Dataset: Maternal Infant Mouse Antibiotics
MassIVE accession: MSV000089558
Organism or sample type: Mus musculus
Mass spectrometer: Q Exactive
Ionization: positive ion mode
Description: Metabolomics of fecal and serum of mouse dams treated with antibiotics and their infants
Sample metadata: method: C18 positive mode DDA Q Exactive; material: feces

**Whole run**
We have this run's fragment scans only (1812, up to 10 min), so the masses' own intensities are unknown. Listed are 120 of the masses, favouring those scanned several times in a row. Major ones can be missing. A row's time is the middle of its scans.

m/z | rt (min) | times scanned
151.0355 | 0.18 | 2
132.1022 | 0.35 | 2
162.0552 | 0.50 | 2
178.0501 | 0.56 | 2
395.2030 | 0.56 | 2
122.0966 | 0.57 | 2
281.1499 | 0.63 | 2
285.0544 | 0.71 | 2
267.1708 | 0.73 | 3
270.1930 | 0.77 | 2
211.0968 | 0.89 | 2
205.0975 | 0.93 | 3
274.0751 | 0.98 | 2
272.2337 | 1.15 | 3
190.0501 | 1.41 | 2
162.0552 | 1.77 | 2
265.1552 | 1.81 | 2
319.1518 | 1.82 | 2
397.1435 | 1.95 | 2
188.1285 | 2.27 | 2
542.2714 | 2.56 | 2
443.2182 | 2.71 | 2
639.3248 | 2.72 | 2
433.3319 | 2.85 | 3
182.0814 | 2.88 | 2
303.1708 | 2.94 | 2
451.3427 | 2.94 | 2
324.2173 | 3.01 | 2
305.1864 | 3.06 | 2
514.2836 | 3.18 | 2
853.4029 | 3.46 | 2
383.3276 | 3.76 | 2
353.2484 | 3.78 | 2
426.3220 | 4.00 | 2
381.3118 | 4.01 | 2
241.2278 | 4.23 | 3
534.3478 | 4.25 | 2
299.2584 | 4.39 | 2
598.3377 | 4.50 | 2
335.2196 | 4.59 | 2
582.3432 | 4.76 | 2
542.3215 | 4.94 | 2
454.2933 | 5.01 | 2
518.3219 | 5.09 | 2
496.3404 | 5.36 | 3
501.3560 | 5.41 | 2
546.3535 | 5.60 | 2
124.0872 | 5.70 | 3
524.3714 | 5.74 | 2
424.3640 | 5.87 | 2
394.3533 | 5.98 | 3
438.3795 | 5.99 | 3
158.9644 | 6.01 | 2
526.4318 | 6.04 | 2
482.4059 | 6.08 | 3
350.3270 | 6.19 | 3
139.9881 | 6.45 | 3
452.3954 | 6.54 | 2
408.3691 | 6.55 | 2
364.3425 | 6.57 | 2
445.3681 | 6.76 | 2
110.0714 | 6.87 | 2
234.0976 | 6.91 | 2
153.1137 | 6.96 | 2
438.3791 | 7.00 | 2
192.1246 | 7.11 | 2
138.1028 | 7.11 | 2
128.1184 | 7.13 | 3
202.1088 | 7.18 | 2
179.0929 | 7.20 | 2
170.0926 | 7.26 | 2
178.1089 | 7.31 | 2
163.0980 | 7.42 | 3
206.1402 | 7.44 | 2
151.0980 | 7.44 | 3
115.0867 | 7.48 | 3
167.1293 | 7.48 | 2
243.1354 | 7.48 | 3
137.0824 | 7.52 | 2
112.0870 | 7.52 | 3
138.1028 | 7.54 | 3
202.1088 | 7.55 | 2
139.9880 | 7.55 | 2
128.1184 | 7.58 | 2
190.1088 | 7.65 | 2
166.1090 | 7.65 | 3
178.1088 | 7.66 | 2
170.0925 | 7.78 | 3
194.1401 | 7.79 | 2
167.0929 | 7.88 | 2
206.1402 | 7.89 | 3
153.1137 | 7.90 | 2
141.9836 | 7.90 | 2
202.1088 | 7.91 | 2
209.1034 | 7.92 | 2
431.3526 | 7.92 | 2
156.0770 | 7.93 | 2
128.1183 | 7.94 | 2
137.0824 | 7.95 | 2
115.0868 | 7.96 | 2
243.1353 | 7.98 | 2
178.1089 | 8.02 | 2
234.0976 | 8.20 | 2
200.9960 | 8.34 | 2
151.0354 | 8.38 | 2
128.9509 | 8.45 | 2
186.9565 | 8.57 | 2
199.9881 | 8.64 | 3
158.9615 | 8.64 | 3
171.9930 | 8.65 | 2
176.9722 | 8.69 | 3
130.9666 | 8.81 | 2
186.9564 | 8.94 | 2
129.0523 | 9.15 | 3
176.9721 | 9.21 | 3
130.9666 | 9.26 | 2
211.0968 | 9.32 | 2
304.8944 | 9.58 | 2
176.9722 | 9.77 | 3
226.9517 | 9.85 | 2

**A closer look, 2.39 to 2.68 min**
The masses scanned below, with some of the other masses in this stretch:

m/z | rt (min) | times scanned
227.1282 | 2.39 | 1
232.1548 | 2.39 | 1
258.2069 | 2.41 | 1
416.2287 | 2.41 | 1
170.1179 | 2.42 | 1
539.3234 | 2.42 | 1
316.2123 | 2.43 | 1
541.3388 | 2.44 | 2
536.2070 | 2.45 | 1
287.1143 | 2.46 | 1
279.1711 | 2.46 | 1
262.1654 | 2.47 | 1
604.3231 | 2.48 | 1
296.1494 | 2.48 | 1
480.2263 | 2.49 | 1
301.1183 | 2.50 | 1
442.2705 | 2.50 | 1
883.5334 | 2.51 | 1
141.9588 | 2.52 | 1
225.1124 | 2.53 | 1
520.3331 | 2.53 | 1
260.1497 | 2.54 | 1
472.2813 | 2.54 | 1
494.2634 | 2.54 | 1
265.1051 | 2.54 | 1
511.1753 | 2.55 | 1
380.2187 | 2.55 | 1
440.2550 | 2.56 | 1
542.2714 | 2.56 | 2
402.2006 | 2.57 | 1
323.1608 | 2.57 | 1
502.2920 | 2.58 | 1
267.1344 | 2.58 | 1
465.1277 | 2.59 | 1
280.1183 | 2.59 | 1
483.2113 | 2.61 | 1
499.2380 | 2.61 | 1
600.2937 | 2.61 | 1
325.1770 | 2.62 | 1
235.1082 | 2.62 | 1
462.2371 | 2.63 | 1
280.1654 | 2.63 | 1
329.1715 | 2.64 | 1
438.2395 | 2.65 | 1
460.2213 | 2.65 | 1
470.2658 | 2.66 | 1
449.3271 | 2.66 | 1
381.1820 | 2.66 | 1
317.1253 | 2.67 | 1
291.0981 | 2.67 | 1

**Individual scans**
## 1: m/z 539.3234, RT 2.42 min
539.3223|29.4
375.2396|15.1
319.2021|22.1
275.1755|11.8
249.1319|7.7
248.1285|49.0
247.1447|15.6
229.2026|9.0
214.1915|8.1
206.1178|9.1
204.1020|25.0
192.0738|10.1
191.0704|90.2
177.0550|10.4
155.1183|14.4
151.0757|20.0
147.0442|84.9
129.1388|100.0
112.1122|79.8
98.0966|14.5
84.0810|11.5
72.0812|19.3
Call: C30H43N4O5+; most likely C30H42N4O5 as [M+H]+. No structure assigned. Confidence 0.96.
Peak assignments:
- 72.0812 C4H10N+
- 84.0810 C5H10N+
- 98.0966 C6H12N+
- 112.1122 C7H14N+
- 129.1388 C7H17N2+
- 147.0442 C9H7O2+
- 151.0757 C9H11O2+
- 155.1183 C8H15N2O+
- 177.0550 C10H9O3+
- 191.0704 C11H11O3+
- 204.1020 C12H14NO2+
- 206.1178 C12H16NO2+
- 214.1915 C11H24N3O+
- 229.2026 C11H25N4O+
- 247.1447 C14H19N2O2+
- 248.1285 C14H18NO3+
- 275.1755 C16H23N2O2+
- 319.2021 C18H27N2O3+
- 375.2396 C20H31N4O3+
- 539.3223 C30H43N4O5+ (precursor)
Possible structures for C30H42N4O5 [M+H]+ (probability):
- COc1ccc(C=CC(=O)N2CCCCNCCCNC(c3ccc(O)cc3)CC(=O)NCCC2)cc1OC (in silico) (13%)
- something else (87%)

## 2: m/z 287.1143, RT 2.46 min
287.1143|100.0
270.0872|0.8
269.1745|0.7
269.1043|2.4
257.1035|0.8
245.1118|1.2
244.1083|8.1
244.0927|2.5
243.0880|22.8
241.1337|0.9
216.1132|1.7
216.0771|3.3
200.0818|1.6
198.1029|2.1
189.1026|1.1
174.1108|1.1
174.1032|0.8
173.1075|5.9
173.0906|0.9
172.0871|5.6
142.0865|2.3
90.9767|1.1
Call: [M+H]+ of C14H14N4O3, probably 10-(2-hydroxyethyl)-7,8-dimethylbenzo[g]pteridine-2,4-dione, Cc1cc2nc3c(=O)[nH]c(=O)nc-3n(CCO)c2cc1C. Confidence 0.72. Likely class: Pteridines and derivatives.
Peak assignments:
- 172.0871 C10H10N3+
- 173.1075 C11H13N2+
- 189.1026 C11H13N2O+
- 198.1029 C12H12N3+
- 200.0818 C11H10N3O+
- 216.0771 C11H10N3O2+
- 216.1132 C12H14N3O+
- 243.0880 C12H11N4O2+
- 244.1083 C13H14N3O2+
- 269.1043 C14H13N4O2+
- 287.1143 C14H15N4O3+ (precursor)
Possible structures for C14H14N4O3 [M+H]+ (probability):
- 10-(2-hydroxyethyl)-7,8-dimethylbenzo[g]pteridine-2,4-dione, Cc1cc2nc3c(=O)[nH]c(=O)nc-3n(CCO)c2cc1C (72%)
- something else (28%)

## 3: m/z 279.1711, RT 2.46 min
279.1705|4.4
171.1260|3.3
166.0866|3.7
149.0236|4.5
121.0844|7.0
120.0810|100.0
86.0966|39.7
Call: H-Phe-Leu-OH, C15H22N2O3, [M+H]+, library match (level 2). SMILES CC(C)CC(NC(=O)C(N)Cc1ccccc1)C(=O)O Alternative with the same formula: Phenylalanylisoleucine (CCC(C)C(NC(=O)C(N)Cc1ccccc1)C(=O)O). Compound class: Organic acids and derivatives / Carboxylic acids and derivatives.
Peak assignments:
- 86.0966 C5H12N+
- 120.0810 C8H10N+
- 279.1705 C15H23N2O3+ (precursor)

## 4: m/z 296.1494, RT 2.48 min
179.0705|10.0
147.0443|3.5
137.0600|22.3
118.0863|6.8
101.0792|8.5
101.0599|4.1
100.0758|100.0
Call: C15H22NO5+; most likely C15H21NO5 as [M+H]+. No structure assigned. Confidence 0.99. Likely class: Phenols.
Peak assignments:
- 100.0758 C5H10NO+
- 101.0599 C5H9O2+
- 118.0863 C5H12NO2+
- 137.0600 C8H9O2+
- 179.0705 C10H11O3+
Possible structures for C15H21NO5 [M+H]+ (probability):
- COc1cc(CCC(=O)NCCCCC(=O)O)ccc1O (in silico) (20%)
- something else (80%)

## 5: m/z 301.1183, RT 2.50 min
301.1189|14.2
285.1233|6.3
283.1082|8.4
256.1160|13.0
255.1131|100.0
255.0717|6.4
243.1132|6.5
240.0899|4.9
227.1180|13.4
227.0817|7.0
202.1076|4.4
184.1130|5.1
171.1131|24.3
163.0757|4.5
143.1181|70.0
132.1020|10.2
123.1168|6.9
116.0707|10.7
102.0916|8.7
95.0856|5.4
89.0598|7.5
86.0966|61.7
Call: C16H17N2O4+; most likely C16H16N2O4 as [M+H]+. No structure assigned.

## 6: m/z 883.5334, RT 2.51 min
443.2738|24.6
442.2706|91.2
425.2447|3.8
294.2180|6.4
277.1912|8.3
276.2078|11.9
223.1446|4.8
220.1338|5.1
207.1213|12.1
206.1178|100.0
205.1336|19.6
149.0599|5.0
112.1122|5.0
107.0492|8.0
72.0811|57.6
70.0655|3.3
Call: The ion is C50H71N6O8+. Confidence 0.91.
Peak assignments:
- 72.0811 C4H10N+
- 107.0492 C7H7O+
- 112.1122 C7H14N+
- 149.0599 C9H9O2+
- 205.1336 C12H17N2O+
- 206.1178 C12H16NO2+
- 220.1338 C13H18NO2+
- 223.1446 C12H19N2O2+
- 276.2078 C16H26N3O+
- 277.1912 C16H25N2O2+
- 294.2180 C16H28N3O2+
- 442.2706 C25H36N3O4+

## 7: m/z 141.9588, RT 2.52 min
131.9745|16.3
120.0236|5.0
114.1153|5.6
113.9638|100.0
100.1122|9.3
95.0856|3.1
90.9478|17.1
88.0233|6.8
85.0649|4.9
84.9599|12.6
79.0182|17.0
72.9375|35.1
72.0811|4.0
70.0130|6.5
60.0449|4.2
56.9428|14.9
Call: Reads as inorganic or metal-containing ion. Confidence 0.80.

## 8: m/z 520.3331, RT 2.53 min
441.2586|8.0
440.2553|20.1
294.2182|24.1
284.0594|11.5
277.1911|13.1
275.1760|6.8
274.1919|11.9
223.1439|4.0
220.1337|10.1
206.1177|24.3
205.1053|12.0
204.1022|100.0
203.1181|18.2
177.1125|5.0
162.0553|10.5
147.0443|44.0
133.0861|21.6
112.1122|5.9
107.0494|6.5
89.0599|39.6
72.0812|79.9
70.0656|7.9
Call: Tentative composition C22H50NO12+. This scan alone may not settle the call. Confidence 0.78.
Peak assignments:
- 89.0599 C4H9O2+
- 107.0494 C7H7O+
- 133.0861 C6H13O3+
- 147.0443 C9H7O2+
- 162.0553 C9H8NO2+
- 177.1125 C8H17O4+
- 204.1022 C12H14NO2+
- 206.1177 C12H16NO2+
- 220.1337 C13H18NO2+

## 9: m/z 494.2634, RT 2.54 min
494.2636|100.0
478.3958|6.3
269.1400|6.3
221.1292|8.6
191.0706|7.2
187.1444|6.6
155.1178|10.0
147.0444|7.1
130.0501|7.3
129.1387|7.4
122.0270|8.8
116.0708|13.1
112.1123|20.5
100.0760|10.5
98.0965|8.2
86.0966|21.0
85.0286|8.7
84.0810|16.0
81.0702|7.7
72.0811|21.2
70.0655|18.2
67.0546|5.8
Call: C26H37N3NaO5+; most likely C26H37N3O5 as [M+Na]+. No structure assigned. Confidence 0.88. Likely class: Phenols. This ion alone may not settle the call.
Peak assignments:
- 67.0546 C5H7+
- 70.0655 C4H8N+
- 72.0811 C4H10N+
- 81.0702 C6H9+
- 84.0810 C5H10N+
- 85.0286 C4H5O2+
- 86.0966 C5H12N+
- 98.0965 C6H12N+
- 100.0760 C5H10NO+
- 112.1123 C7H14N+
- 116.0708 C5H10NO2+
- 129.1387 C7H17N2+
- 130.0501 C5H8NO3+
- 147.0444 C9H7O2+
- 155.1178 C8H15N2O+
- 187.1444 C9H19N2O2+
- 191.0706 C11H11O3+
- 221.1292 C12H17N2O2+
- 269.1400 C15H20NNaO2+•
- 494.2636 C26H37N3NaO5+ (precursor)

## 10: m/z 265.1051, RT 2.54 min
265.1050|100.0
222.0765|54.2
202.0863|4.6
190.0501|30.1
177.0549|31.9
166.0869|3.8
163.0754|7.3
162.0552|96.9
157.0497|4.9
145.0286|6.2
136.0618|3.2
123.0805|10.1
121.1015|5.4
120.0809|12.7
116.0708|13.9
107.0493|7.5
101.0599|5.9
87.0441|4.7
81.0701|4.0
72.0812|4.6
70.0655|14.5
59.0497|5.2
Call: By mass alone: 157.0497 C7H9O4+, 123.0805 C8H11O+, 121.1015 C9H13+, 120.0809 C8H10N+, 116.0708 C5H10NO2+, 107.0493 C7H7O+, 101.0599 C5H9O2+, 70.0655 C4H8N+, 59.0497 C3H7O+.

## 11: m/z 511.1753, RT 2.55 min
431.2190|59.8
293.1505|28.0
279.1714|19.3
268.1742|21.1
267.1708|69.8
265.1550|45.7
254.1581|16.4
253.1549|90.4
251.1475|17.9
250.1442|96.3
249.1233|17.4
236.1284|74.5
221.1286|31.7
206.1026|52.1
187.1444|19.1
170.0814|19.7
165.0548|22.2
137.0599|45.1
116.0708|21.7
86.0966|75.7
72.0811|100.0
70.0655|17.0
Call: Precursor loses SO3 to 431.2190. Tentative formulas, best first: C23H31N2O9S+, score 0.55. Assuming C23H31N2O9S+: fragment formulas: 431.2190 C23H31N2O6+, 293.1505 C15H21N2O4+, 279.1714 C15H23N2O3+, 267.1708 C14H23N2O3+, 265.1550 C14H21N2O3+, 253.1549 C13H21N2O3+, 250.1442 C14H20NO3+, 249.1233 C13H17N2O3+, 236.1284 C13H18NO3+, 221.1286 C12H17N2O2+, 206.1026 C8H16NO5+, 187.1444 C9H19N2O2+, 170.0814 C8H12NO3+, 165.0548 C9H9O3+, 137.0599 C8H9O2+, 116.0708 C5H10NO2+, 86.0966 C5H12N+, 72.0811 C4H10N+, 70.0655 C4H8N+.

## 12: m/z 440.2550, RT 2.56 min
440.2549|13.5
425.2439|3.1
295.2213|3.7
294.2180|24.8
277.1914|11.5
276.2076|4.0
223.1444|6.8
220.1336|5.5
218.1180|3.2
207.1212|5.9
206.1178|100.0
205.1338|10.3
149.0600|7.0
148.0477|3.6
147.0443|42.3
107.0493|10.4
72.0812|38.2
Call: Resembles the [M+H]+ spectrum of Dicoumaroyl Spermidine (O=C(C=Cc1ccc(O)cc1)NCCCCNCCCNC(=O)C=Cc1ccc(O)cc1, m/z 438.2387); the precursor differs by +H2. Formula C25H33N3O4, [M+H]+. The formula is firmer than the structure.
Peak assignments:
- 72.0812 C4H10N+
- 147.0443 C9H7O2+
- 149.0600 C9H9O2+
- 205.1338 C12H17N2O+
- 206.1178 C12H16NO2+
- 223.1444 C12H19N2O2+
- 276.2076 C16H26N3O+
- 277.1914 C16H25N2O2+
- 294.2180 C16H28N3O2+
- 440.2549 C25H34N3O4+ (precursor)

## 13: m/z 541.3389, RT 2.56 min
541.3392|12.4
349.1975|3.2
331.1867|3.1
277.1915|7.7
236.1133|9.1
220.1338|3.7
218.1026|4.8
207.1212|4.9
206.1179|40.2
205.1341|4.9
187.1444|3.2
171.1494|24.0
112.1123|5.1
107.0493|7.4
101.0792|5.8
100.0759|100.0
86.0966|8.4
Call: C30H45N4O5+; most likely C30H44N4O5 as [M+H]+. No structure assigned. Confidence 0.82. Likely class: Phenols.
Peak assignments:
- 86.0966 C5H12N+
- 100.0759 C5H10NO+
- 107.0493 C7H7O+
- 112.1123 C7H14N+
- 171.1494 C9H19N2O+
- 205.1341 C12H17N2O+
- 206.1179 C12H16NO2+
- 218.1026 C9H16NO5+
- 277.1915 C16H25N2O2+
- 541.3392 C30H45N4O5+ (precursor)
Possible structures for C30H44N4O5 [M+H]+ (probability):
- CC(=O)NCCCNCCCCN(CCCNC(=O)CCc1ccc(O)cc1)C(=O)CCc1ccc(O)cc1 (in silico) (20%)
- something else (80%)

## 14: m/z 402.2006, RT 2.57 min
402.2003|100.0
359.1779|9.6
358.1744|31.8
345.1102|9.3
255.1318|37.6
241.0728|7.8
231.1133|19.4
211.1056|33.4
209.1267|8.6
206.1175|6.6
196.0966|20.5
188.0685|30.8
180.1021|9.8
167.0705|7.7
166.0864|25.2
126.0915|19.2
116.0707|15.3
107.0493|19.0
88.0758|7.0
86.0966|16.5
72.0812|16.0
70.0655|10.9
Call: [M+Na]+ of C19H29N3O5; a weak lead is Ile-Thr-Phe, CCC(C)C(N)C(=O)NC(C(=O)NC(Cc1ccccc1)C(=O)O)C(C)O or something close to it. Confidence 0.51.
Peak assignments:
- 70.0655 C4H8N+
- 72.0812 C4H10N+
- 86.0966 C5H12N+
- 88.0758 C4H10NO+
- 107.0493 C7H7O+
- 116.0707 C5H10NO2+
- 126.0915 C7H12NO+
- 166.0864 C9H12NO2+
- 167.0705 C9H11O3+
- 180.1021 C10H14NO2+
- 188.0685 C9H11NNaO2+
- 196.0966 C10H14NO3+
- 206.1175 C12H16NO2+
- 209.1267 C9H18N2NaO2+
- 211.1056 C8H16N2NaO3+
- 231.1133 C13H15N2O2+
- 255.1318 C10H20N2NaO4+
- 358.1744 C17H25N3NaO4+
- 402.2003 C19H29N3NaO5+ (precursor)

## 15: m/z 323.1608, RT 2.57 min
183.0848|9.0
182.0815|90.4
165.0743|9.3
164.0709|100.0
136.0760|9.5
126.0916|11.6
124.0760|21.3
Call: Tentative composition C16H23N2O5+. Confidence 0.51.
Peak assignments:
- 124.0760 C7H10NO+
- 126.0916 C7H12NO+
- 136.0760 C8H10NO+
- 164.0709 C9H10NO2+
- 182.0815 C9H12NO3+

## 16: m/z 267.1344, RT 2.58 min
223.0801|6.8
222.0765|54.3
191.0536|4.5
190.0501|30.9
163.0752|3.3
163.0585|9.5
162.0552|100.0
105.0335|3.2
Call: The ion is C13H19N2O4+. Confidence 0.97.
Peak assignments:
- 162.0552 C9H8NO2+
- 190.0501 C10H8NO3+
- 222.0765 C11H12NO4+

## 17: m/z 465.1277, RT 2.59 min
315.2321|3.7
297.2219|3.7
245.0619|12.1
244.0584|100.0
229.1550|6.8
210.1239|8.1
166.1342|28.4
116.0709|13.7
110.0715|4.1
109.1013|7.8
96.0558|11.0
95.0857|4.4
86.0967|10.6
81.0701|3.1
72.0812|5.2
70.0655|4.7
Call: By mass alone: 166.1342 C9H16N3+, 116.0709 C5H10NO2+, 109.1013 C8H13+, 96.0558 C4H6N3+, 86.0967 C5H12N+, 72.0812 C4H10N+.

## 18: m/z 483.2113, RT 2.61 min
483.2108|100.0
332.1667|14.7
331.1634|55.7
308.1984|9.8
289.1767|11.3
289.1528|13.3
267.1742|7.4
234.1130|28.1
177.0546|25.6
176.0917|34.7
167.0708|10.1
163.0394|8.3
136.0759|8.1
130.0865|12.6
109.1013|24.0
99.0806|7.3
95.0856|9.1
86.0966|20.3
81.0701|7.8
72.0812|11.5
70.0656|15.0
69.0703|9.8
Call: Tentative composition C24H32N2NaO7+. This ion alone may not settle the call. Confidence 0.53.
Peak assignments:
- 69.0703 C5H9+
- 70.0656 C4H8N+
- 72.0812 C4H10N+
- 81.0701 C6H9+
- 86.0966 C5H12N+
- 95.0856 C7H11+
- 99.0806 C6H11O+
- 109.1013 C8H13+
- 130.0865 C6H12NO2+
- 136.0759 C8H10NO+
- 163.0394 C9H7O3+
- 167.0708 C9H11O3+
- 176.0917 C7H14NO4+
- 177.0546 C10H9O3+
- 234.1130 C13H16NO3+
- 267.1742 C19H23O+
- 289.1528 C14H22N2NaO3+
- 289.1767 C13H25N2O5+
- 308.1984 C19H27NNaO+
- 331.1634 C16H24N2NaO4+
- 483.2108 C24H32N2NaO7+ (precursor)

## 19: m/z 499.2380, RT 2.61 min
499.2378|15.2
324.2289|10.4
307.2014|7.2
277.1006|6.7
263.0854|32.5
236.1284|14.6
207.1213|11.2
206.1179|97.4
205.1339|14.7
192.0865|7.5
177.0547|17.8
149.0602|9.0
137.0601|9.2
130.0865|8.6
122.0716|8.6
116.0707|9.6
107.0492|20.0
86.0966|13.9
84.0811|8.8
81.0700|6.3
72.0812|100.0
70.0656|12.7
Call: By mass alone: 137.0601 C8H9O2+, 130.0865 C6H12NO2+, 122.0716 C6H8N3+, 116.0707 C5H10NO2+, 107.0492 C7H7O+, 86.0966 C5H12N+, 84.0811 C5H10N+, 81.0700 C6H9+, 72.0812 C4H10N+, 70.0656 C4H8N+. Tentative formulas, best first: C26H35N4O4S+, score 0.14.

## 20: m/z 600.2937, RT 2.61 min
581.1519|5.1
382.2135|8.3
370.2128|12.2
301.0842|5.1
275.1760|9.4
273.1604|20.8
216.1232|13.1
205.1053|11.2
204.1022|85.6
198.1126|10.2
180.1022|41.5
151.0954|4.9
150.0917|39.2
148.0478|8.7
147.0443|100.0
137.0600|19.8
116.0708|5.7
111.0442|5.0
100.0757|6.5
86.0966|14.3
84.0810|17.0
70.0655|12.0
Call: C31H42N3O9+; most likely C31H41N3O9 as [M+H]+. No structure assigned. Confidence 0.85.
Peak assignments:
- 70.0655 C4H8N+
- 84.0810 C5H10N+
- 86.0966 C5H12N+
- 100.0757 C5H10NO+
- 111.0442 C6H7O2+
- 116.0708 C5H10NO2+
- 137.0600 C8H9O2+
- 147.0443 C9H7O2+
- 150.0917 C9H12NO+
- 180.1022 C10H14NO2+
- 198.1126 C10H16NO3+
- 204.1022 C12H14NO2+
- 216.1232 C10H18NO4+
- 273.1604 C16H21N2O2+
- 275.1760 C16H23N2O2+
- 370.2128 C21H28N3O3+
- 382.2135 C22H28N3O3+

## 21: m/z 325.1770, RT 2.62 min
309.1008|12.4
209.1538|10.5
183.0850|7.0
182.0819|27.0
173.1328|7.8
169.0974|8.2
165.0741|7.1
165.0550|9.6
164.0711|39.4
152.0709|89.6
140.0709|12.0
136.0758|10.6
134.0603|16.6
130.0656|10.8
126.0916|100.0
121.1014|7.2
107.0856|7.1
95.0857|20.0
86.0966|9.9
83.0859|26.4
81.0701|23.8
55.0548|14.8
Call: Tentative composition C16H25N2O5+. The call may need more than this one scan. Confidence 0.51.
Peak assignments:
- 55.0548 C4H7+
- 81.0701 C6H9+
- 83.0859 C6H11+
- 86.0966 C5H12N+
- 95.0857 C7H11+
- 107.0856 C8H11+
- 121.1014 C9H13+
- 126.0916 C7H12NO+
- 130.0656 C9H8N+
- 134.0603 C8H8NO+
- 136.0758 C8H10NO+
- 140.0709 C7H10NO2+
- 152.0709 C8H10NO2+
- 164.0711 C9H10NO2+
- 165.0550 C9H9O3+
- 169.0974 C8H13N2O2+
- 173.1328 C13H17+
- 182.0819 C9H12NO3+
- 209.1538 C13H21O2+

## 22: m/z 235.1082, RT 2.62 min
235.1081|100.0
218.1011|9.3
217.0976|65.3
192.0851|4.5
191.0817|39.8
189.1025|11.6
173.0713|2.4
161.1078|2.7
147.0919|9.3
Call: The ion is C12H15N2O3+. Confidence 1.00.
Peak assignments:
- 147.0919 C9H11N2+
- 161.1078 C10H13N2+
- 189.1025 C11H13N2O+
- 191.0817 C10H11N2O2+
- 217.0976 C12H13N2O2+
- 235.1081 C12H15N2O3+ (precursor)

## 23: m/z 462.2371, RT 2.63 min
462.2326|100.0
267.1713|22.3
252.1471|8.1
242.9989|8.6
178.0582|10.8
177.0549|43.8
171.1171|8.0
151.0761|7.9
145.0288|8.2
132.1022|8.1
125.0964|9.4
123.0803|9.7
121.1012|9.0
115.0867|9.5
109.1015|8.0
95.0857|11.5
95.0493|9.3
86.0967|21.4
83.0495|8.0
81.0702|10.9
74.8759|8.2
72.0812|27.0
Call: Elutes with scan 12, and the two masses fit one molecule, C25H33N3O4, as [M+H]+ there and [M+Na]+ here. So this ion is probably C25H33N3NaO4+.
Peak assignments:
- 72.0812 C4H10N+
- 81.0702 C6H9+
- 83.0495 C5H7O+
- 86.0967 C5H12N+
- 95.0493 C6H7O+
- 95.0857 C7H11+
- 109.1015 C8H13+
- 115.0867 C5H11N2O+
- 121.1012 C9H13+
- 123.0803 C8H11O+
- 125.0964 C8H13O+
- 132.1022 C6H14NO2+
- 145.0288 C9H5O2+
- 151.0761 C9H11O2+
- 171.1171 C13H15+
- 177.0549 C10H9O3+
- 252.1471 C14H19N3Na+
- 267.1713 C14H23N2O3+
- 462.2326 C25H33N3NaO4+ (precursor)

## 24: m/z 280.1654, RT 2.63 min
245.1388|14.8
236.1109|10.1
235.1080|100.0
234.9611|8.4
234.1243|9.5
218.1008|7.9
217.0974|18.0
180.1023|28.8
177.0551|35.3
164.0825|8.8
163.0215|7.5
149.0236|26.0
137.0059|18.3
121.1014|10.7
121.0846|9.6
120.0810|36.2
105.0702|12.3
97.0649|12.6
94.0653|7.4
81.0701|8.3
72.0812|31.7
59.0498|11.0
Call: Precursor loses C2H7N to 235.1080. By mass alone: 121.1014 C9H13+, 120.0810 C8H10N+, 105.0702 C8H9+, 97.0649 C6H9O+, 94.0653 C6H8N+, 81.0701 C6H9+, 72.0812 C4H10N+. Often a marker: 120.0810 (phenylalanine immonium); isomers are possible. Tentative formulas, best first: C14H22N3O3+, score 0.18.

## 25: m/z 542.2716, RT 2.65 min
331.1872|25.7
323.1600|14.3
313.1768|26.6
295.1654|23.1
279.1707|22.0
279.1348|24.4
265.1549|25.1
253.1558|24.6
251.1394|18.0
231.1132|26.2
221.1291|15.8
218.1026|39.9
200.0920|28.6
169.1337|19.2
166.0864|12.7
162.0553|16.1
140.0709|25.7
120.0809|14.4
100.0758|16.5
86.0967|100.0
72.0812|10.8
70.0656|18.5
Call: C25H40N3O10+; most likely C25H39N3O10 as [M+H]+. No structure assigned. Confidence 0.88. Likely class: Carboxylic acids and derivatives. This scan alone may not settle the call.
Peak assignments:
- 70.0656 C4H8N+
- 72.0812 C4H10N+
- 86.0967 C5H12N+
- 100.0758 C5H10NO+
- 120.0809 C8H10N+
- 140.0709 C7H10NO2+
- 162.0553 C9H8NO2+
- 166.0864 C9H12NO2+
- 169.1337 C9H17N2O+
- 200.0920 C9H14NO4+
- 218.1026 C9H16NO5+
- 221.1291 C12H17N2O2+
- 231.1132 C13H15N2O2+
- 251.1394 C13H19N2O3+
- 253.1558 C13H21N2O3+
- 265.1549 C14H21N2O3+
- 279.1348 C14H19N2O4+
- 279.1707 C15H23N2O3+
- 295.1654 C15H23N2O4+
- 313.1768 C15H25N2O5+
- 323.1600 C16H23N2O5+
- 331.1872 C15H27N2O6+
Possible structures for C25H39N3O10 [M+H]+ (probability):
- CC(C)CC(NC(=O)C(NCC(=O)C(O)C(O)C(O)CO)C(C)O)C(=O)NC(Cc1ccccc1)C(=O)O (in silico) (10%)
- CCC(C)C(NC(=O)C(NCC(=O)C(O)C(O)C(O)CO)C(C)O)C(=O)NC(Cc1ccccc1)C(=O)O (in silico) (3%)
- something else (87%)

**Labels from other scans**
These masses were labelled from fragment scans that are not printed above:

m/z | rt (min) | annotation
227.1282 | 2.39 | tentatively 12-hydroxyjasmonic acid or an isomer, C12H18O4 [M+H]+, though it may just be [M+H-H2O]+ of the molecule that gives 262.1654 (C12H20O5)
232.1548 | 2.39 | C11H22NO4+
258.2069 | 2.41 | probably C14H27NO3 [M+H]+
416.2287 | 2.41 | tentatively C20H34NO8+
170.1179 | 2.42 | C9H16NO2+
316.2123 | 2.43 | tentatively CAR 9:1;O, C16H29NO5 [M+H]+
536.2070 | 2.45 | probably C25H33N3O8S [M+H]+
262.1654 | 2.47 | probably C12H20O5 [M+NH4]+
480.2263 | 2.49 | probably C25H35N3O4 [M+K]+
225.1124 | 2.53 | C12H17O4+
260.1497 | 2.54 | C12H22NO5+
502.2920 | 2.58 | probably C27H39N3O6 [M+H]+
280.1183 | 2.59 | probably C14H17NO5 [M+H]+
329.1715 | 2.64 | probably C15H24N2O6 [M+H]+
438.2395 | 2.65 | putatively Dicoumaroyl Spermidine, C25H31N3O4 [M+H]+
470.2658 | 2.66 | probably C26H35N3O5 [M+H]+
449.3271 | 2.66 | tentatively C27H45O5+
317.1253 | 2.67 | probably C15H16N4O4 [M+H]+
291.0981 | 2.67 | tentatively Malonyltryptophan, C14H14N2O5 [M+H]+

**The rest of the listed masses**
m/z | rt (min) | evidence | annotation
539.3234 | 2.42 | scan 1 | probably C30H42N4O5 [M+H]+
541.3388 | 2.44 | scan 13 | probably C30H44N4O5 [M+H]+
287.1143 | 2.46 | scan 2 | likely 10-(2-hydroxyethyl)-7,8-dimethylbenzo[g]pteridine-2,4-dione, C14H14N4O3 [M+H]+
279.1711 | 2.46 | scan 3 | putatively H-Phe-Leu-OH or an isomer, C15H22N2O3 [M+H]+
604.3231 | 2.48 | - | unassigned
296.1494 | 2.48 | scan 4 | probably C15H21NO5 [M+H]+
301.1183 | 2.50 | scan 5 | probably C16H16N2O4 [M+H]+
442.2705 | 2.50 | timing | probably [M+H]+ of the molecule that gives 480.2263 (C25H35N3O4)
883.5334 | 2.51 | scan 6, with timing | probably [2M+H]+ of the molecule that gives 480.2263 (C25H35N3O4)
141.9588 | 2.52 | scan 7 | probably an inorganic or metal-containing ion
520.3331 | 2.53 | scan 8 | tentatively C22H50NO12+
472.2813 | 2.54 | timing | probably [M+H]+ of the molecule that gives 494.2634 (C26H37N3O5)
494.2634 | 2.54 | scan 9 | probably C26H37N3O5 [M+Na]+
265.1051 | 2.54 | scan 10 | unassigned
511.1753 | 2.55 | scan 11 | unassigned
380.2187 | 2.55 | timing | probably [M+H]+ of the molecule that gives 402.2006 (tentatively Ile-Thr-Phe or an isomer)
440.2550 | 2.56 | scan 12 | probably C25H33N3O4 [M+H]+
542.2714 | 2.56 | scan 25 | probably C25H39N3O10 [M+H]+
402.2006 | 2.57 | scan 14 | tentatively Ile-Thr-Phe or an isomer, C19H29N3O5 [M+Na]+
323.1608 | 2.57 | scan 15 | tentatively C16H23N2O5+
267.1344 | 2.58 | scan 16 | C13H19N2O4+
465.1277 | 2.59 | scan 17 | unassigned
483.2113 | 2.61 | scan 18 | tentatively C24H32N2NaO7+
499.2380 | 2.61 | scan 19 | unassigned
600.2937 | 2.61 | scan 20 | probably C31H41N3O9 [M+H]+
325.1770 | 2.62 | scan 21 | tentatively C16H25N2O5+
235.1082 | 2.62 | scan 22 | C12H15N2O3+
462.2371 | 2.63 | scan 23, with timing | probably [M+Na]+ of the molecule that gives 440.2550 (C25H33N3O4)
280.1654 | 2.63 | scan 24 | unassigned
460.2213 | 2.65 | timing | probably [M+Na]+ of the molecule that gives 438.2395 (putatively Dicoumaroyl Spermidine)
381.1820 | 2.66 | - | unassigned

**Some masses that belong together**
- At 2.49 min, 3 masses probably come from one molecule, C25H35N3O4: 480.2263 [M+K]+, 442.2705 [M+H]+ and 883.5334 [2M+H]+.
- At 2.54 min, 2 masses probably come from one molecule, C26H37N3O5: 494.2634 [M+Na]+ and 472.2813 [M+H]+.
- At 2.56 min, 2 masses probably come from one molecule, C25H33N3O4: 440.2550 [M+H]+ and 462.2371 [M+Na]+.
- At 2.57 min, 2 masses probably come from one molecule, tentatively Ile-Thr-Phe or an isomer (C19H29N3O5): 402.2006 [M+Na]+ and 380.2187 [M+H]+.
- At 2.65 min, 2 masses probably come from one molecule, putatively Dicoumaroyl Spermidine (C25H31N3O4): 438.2395 [M+H]+ and 460.2213 [M+Na]+.